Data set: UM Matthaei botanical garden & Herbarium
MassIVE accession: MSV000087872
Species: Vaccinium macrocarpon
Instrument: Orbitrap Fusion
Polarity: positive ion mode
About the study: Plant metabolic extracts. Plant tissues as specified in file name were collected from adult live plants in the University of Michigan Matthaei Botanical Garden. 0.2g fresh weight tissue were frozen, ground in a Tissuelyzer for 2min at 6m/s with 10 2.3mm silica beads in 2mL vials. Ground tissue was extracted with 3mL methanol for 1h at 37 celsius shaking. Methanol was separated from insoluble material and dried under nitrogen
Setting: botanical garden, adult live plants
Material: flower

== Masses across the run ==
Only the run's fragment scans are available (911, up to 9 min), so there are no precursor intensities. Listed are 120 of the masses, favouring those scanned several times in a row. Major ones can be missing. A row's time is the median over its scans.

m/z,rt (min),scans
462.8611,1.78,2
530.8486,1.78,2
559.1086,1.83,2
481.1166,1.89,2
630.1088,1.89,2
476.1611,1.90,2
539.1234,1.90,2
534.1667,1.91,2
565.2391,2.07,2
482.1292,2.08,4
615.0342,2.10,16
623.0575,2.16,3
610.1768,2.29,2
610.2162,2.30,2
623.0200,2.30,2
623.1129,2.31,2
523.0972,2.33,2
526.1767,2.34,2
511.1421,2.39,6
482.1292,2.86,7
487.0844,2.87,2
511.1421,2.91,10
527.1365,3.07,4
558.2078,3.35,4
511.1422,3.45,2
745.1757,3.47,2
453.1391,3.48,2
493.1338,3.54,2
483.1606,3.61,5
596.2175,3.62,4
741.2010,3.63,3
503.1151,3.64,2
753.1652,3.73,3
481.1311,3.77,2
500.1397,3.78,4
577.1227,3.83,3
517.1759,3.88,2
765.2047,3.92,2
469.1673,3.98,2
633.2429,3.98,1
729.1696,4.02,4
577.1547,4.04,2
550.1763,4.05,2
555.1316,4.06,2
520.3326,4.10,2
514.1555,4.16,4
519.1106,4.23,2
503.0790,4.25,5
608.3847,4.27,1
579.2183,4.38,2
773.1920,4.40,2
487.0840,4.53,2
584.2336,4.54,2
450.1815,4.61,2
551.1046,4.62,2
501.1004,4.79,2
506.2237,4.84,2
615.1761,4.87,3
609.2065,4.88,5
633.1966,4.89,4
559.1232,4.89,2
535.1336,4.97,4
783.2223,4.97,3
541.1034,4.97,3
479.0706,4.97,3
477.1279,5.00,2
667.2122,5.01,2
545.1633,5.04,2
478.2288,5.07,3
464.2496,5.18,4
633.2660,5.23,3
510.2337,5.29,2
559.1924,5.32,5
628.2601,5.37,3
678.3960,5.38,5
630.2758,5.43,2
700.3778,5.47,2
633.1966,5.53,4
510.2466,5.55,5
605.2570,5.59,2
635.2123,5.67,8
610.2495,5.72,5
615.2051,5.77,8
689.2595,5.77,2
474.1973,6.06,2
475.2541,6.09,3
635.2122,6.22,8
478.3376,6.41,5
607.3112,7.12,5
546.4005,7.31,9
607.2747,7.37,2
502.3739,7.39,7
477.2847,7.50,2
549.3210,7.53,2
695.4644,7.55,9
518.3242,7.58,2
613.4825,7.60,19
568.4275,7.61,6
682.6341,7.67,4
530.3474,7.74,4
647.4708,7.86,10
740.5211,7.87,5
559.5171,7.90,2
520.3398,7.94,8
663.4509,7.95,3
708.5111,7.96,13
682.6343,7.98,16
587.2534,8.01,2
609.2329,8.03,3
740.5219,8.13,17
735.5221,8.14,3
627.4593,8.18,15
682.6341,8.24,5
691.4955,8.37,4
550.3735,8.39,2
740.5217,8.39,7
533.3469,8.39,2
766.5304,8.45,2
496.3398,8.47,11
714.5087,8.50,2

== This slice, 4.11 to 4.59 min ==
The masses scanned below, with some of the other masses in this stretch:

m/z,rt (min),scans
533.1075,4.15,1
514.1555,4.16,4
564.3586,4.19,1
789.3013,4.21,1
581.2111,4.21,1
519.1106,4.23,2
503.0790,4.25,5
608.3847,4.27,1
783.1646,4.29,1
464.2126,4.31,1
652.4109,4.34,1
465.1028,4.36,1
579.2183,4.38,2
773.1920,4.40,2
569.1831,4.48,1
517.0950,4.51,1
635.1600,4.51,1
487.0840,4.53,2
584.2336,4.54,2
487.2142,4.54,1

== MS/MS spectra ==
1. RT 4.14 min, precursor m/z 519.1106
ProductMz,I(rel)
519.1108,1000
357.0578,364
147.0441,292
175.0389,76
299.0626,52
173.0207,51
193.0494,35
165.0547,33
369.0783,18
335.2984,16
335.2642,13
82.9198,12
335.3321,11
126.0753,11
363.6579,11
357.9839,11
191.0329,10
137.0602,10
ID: Tentative composition C22H24NaO13+.
Fragment ions:
147.0441 = C9H7O2+
165.0547 = C9H9O3+
173.0207 = C8H6NaO3+
175.0389 = C10H7O3+
193.0494 = C10H9O4+
357.0578 = C16H14NaO8+
519.1108 = C22H24NaO13+ (precursor)

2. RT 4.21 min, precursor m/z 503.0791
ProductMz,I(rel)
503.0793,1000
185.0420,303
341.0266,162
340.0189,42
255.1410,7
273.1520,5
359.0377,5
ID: [M+Na]+ of C21H20O13; a weak lead is Myricetin-3-O-galactoside, O=c1c(OC2OC(CO)C(O)C(O)C2O)c(-c2cc(O)c(O)c(O)c2)oc2cc(O)cc(O)c12 or something close to it. Likely class: Flavonoids.
Fragment ions:
185.0420 = C6H10NaO5+
340.0189 = C15H9NaO8+•
341.0266 = C15H10NaO8+
503.0793 = C21H20NaO13+ (precursor)

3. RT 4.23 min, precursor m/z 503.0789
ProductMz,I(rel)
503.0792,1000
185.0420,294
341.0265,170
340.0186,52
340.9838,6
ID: [M+Na]+ of C21H20O13; a weak lead is Myricetin-3-O-galactoside, O=c1c(OC2OC(CO)C(O)C(O)C2O)c(-c2cc(O)c(O)c(O)c2)oc2cc(O)cc(O)c12 or something close to it. Likely class: Flavonoids.
Fragment ions:
185.0420 = C6H10NaO5+
340.0186 = C15H9NaO8+•
341.0265 = C15H10NaO8+
503.0792 = C21H20NaO13+ (precursor)

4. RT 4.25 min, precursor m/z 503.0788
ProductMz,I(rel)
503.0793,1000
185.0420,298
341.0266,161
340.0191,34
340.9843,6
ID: [M+Na]+ of C21H20O13; a weak lead is Myricetin-3-O-galactoside, O=c1c(OC2OC(CO)C(O)C(O)C2O)c(-c2cc(O)c(O)c(O)c2)oc2cc(O)cc(O)c12 or something close to it. Likely class: Flavonoids.
Fragment ions:
185.0420 = C6H10NaO5+
340.0191 = C15H9NaO8+•
341.0266 = C15H10NaO8+
503.0793 = C21H20NaO13+ (precursor)

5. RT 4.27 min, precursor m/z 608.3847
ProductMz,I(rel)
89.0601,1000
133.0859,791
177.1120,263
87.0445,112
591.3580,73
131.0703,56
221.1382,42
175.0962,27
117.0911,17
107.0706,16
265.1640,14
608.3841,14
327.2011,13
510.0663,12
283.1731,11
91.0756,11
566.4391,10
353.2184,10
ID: Tentative: HO-PEG13-OH (C26H54O14, [M+NH4]+), OCCOCCOCCOCCOCCOCCOCCOCCOCCOCCOCCOCCOCCO, or a close isomer.
Fragment ions:
87.0445 = C4H7O2+
89.0601 = C4H9O2+
117.0911 = C6H13O2+
133.0859 = C6H13O3+
177.1120 = C8H17O4+
221.1382 = C10H21O5+
265.1640 = C12H25O6+
608.3841 = C26H58NO14+ (precursor)

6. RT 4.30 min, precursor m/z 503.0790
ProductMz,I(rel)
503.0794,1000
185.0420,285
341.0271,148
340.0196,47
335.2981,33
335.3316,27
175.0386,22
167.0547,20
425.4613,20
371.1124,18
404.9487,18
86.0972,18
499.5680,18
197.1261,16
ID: [M+Na]+ of C21H20O13; a weak lead is Myricetin-3-O-galactoside, O=c1c(OC2OC(CO)C(O)C(O)C2O)c(-c2cc(O)c(O)c(O)c2)oc2cc(O)cc(O)c12 or something close to it. Likely class: Flavonoids.
Fragment ions:
167.0547 = C5H11O6+
175.0386 = C10H7O3+
185.0420 = C6H10NaO5+
340.0196 = C15H9NaO8+•
341.0271 = C15H10NaO8+
503.0794 = C21H20NaO13+ (precursor)

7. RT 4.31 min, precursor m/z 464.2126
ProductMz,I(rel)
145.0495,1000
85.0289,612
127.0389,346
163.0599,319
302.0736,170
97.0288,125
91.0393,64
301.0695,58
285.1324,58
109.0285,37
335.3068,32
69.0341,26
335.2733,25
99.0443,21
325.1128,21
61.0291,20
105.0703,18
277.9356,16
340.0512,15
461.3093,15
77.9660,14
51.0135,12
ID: C20H34NO11+; most likely C20H30O11 as [M+NH4]+. No structure assigned. Likely class: Organooxygen compounds.
Ranked candidates for C20H30O11 [M+NH4]+:
OCC1OC(OCC2OC(OCCc3ccccc3)C(O)C(O)C2O)C(O)C(O)C1O (0.13)
Phenethyl sophoroside, OCC1OC(OC2C(OCCc3ccccc3)OC(CO)C(O)C2O)C(O)C(O)C1O (0.07)
not listed (0.80)
Fragment ions:
85.0289 = C4H5O2+
91.0393 = C3H7O3+
97.0288 = C5H5O2+
127.0389 = C6H7O3+
145.0495 = C6H9O4+
163.0599 = C6H11O5+

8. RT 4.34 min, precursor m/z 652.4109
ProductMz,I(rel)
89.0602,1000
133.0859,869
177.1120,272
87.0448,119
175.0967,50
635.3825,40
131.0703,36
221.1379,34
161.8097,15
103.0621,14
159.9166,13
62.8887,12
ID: C28H58O15, [M+NH4]+: HO-PEG14-OH or an isomer (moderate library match). OCCOCCOCCOCCOCCOCCOCCOCCOCCOCCOCCOCCOCCOCCO.
Fragment ions:
87.0448 = C4H7O2+
89.0602 = C4H9O2+
131.0703 = C6H11O3+
133.0859 = C6H13O3+
175.0967 = C8H15O4+
177.1120 = C8H17O4+
221.1379 = C10H21O5+

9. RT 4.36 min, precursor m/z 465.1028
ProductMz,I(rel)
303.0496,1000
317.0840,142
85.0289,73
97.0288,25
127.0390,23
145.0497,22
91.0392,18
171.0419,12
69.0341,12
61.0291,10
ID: [M+H]+ of Hyperoside (C21H20O12); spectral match. O=c1c(OC2OC(CO)C(O)C(O)C2O)c(-c2ccc(O)c(O)c2)oc2cc(O)cc(O)c12 Ambiguous: Isoquercitroside (O=c1c(OC2OC(C(O)CO)C(O)C2O)c(-c2ccc(O)c(O)c2)oc2cc(O)cc(O)c12) fits too.
Fragment ions:
61.0291 = C2H5O2+
85.0289 = C4H5O2+
91.0392 = C3H7O3+
97.0288 = C5H5O2+
127.0390 = C6H7O3+
145.0497 = C6H9O4+
303.0496 = C15H11O7+

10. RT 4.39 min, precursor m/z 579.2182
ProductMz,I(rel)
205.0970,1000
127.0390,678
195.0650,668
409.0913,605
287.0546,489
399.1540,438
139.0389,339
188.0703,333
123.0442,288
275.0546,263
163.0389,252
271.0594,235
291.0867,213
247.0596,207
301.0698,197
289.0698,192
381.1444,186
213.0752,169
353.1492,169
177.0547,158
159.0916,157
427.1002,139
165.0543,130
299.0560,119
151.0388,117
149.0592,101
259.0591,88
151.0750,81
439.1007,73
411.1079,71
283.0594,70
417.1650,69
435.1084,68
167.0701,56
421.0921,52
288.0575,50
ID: C27H35N2O12+; most likely C27H34N2O12 as [M+H]+. No structure assigned.
Fragment ions:
123.0442 = C7H7O2+
127.0390 = C6H7O3+
139.0389 = C7H7O3+
149.0592 = C9H9O2+
151.0388 = C8H7O3+
151.0750 = C9H11O2+
159.0916 = C10H11N2+
163.0389 = C9H7O3+
165.0543 = C9H9O3+
167.0701 = C9H11O3+
177.0547 = C10H9O3+
188.0703 = C11H10NO2+
195.0650 = C10H11O4+
205.0970 = C11H13N2O2+
213.0752 = C10H13O5+
247.0596 = C13H11O5+
275.0546 = C14H11O6+
287.0546 = C15H11O6+
291.0867 = C15H15O6+
299.0560 = C16H11O6+
353.1492 = C20H21N2O4+
381.1444 = C21H21N2O5+
399.1540 = C18H25NO9+•
417.1650 = C21H25N2O7+
427.1002 = C17H19N2O11+
435.1084 = C24H19O8+
439.1007 = C18H19N2O11+

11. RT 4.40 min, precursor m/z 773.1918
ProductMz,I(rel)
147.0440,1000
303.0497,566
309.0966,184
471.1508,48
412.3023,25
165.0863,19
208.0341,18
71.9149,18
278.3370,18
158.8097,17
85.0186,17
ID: C36H37O19+; most likely C36H36O19 as [M+H]+. No structure assigned. Likely class: Flavonoids.
Fragment ions:
147.0440 = C9H7O2+
303.0497 = C15H11O7+
309.0966 = C15H17O7+
471.1508 = C21H27O12+

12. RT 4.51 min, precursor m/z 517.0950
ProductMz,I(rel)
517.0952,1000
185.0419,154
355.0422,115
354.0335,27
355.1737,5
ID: [M+Na]+ of C22H22O13; a weak lead is Laricitrin 3-O-glucoside, COc1cc(-c2oc3cc(O)cc(O)c3c(=O)c2OC2OC(CO)C(O)C(O)C2O)cc(O)c1O or something close to it.
Ranked candidates for C22H22O13 [M+Na]+:
Laricitrin 3-O-glucoside, COc1cc(-c2oc3cc(O)cc(O)c3c(=O)c2OC2OC(CO)C(O)C(O)C2O)cc(O)c1O (0.11)
COc1c(O)cc2oc(-c3ccc(O)c(O)c3)c(OC3OC(CO)C(O)C(O)C3O)c(=O)c2c1O (0.03)
not listed (0.86)
Fragment ions:
185.0419 = C6H10NaO5+
355.0422 = C16H12NaO8+
517.0952 = C22H22NaO13+ (precursor)

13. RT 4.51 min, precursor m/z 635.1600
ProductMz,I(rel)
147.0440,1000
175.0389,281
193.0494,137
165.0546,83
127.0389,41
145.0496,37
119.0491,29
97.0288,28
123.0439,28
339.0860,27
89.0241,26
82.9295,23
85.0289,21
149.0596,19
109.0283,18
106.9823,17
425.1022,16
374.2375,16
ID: Best formula C29H30O16 as [M+H]+; not identified further.
Fragment ions:
127.0389 = C6H7O3+
147.0440 = C9H7O2+
165.0546 = C9H9O3+
175.0389 = C10H7O3+
193.0494 = C10H9O4+

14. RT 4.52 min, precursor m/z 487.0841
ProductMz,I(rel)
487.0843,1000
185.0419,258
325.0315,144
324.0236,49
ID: [M+Na]+ of C21H20O12; a weak lead is Hyperoside, O=c1c(OC2OC(CO)C(O)C(O)C2O)c(-c2ccc(O)c(O)c2)oc2cc(O)cc(O)c12 or something close to it. Likely class: Flavonoids.
Fragment ions:
185.0419 = C6H10NaO5+
324.0236 = C15H9NaO7+•
325.0315 = C15H10NaO7+
487.0843 = C21H20NaO12+ (precursor)

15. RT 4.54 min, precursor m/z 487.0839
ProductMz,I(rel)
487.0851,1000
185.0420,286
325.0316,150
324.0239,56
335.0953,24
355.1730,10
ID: [M+Na]+ of C21H20O12; a weak lead is Hyperoside, O=c1c(OC2OC(CO)C(O)C(O)C2O)c(-c2ccc(O)c(O)c2)oc2cc(O)cc(O)c12 or something close to it. Likely class: Flavonoids.
Fragment ions:
185.0420 = C6H10NaO5+
324.0239 = C15H9NaO7+•
325.0316 = C15H10NaO7+
487.0851 = C21H20NaO12+ (precursor)

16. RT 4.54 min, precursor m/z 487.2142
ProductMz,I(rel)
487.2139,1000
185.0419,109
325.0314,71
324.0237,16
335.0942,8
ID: Tentative composition C21H36NaO11+. This scan alone may not settle the call.
Ranked candidates for C21H36O11 [M+Na]+:
C=CC(C)(CCC=C(C)CO)OC1OC(COC2OCC(O)C(O)C2O)C(O)C(O)C1O (0.11)
C=CC(C)(CCC=C(C)CO)OC1OC(COC2OCC(O)(CO)C2O)C(O)C(O)C1O (0.03)
not listed (0.86)
Fragment ions:
185.0419 = C6H10NaO5+
335.0942 = C11H20NaO10+
487.2139 = C21H36NaO11+ (precursor)

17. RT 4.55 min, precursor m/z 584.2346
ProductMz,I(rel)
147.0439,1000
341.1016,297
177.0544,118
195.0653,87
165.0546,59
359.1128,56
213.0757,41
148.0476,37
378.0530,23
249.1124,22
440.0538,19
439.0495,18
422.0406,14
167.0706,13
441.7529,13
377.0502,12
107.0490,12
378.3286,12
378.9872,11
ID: C27H38NO13+; most likely C27H34O13 as [M+NH4]+. No structure assigned.
Fragment ions:
147.0439 = C9H7O2+
165.0546 = C9H9O3+
177.0544 = C10H9O3+
195.0653 = C10H11O4+
213.0757 = C10H13O5+
359.1128 = C19H19O7+

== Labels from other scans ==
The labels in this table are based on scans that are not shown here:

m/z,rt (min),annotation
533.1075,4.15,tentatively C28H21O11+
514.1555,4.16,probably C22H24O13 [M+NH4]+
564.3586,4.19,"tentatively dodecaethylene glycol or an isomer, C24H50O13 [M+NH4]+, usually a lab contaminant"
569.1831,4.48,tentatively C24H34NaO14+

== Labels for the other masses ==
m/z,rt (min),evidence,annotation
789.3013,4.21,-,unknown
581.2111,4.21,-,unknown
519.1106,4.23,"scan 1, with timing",probably [M+Na]+ of the molecule that gives 514.1555 (C22H24O13)
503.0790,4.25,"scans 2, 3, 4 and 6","tentatively Myricetin-3-O-galactoside or an isomer, C21H20O13 [M+Na]+"
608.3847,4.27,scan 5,"tentatively HO-PEG13-OH or an isomer, C26H54O14 [M+NH4]+, usually a lab contaminant"
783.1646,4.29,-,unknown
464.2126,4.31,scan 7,probably C20H30O11 [M+NH4]+
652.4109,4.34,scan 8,"tentatively HO-PEG14-OH or an isomer, C28H58O15 [M+NH4]+, usually a lab contaminant"
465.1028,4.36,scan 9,"putatively Hyperoside or an isomer, C21H20O12 [M+H]+"
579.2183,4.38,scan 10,probably C27H34N2O12 [M+H]+
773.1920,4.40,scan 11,probably C36H36O19 [M+H]+
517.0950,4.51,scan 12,"tentatively Laricitrin 3-O-glucoside or an isomer, C22H22O13 [M+Na]+"
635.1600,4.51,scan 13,probably C29H30O16 [M+H]+
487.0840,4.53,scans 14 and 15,"tentatively Hyperoside or an isomer, C21H20O12 [M+Na]+"
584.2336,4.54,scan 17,probably C27H34O13 [M+NH4]+
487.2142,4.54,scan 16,tentatively C21H36NaO11+

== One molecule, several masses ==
- At 4.16 min, 2 masses probably come from one molecule, C22H24O13: 514.1555 [M+NH4]+ and 519.1106 [M+Na]+.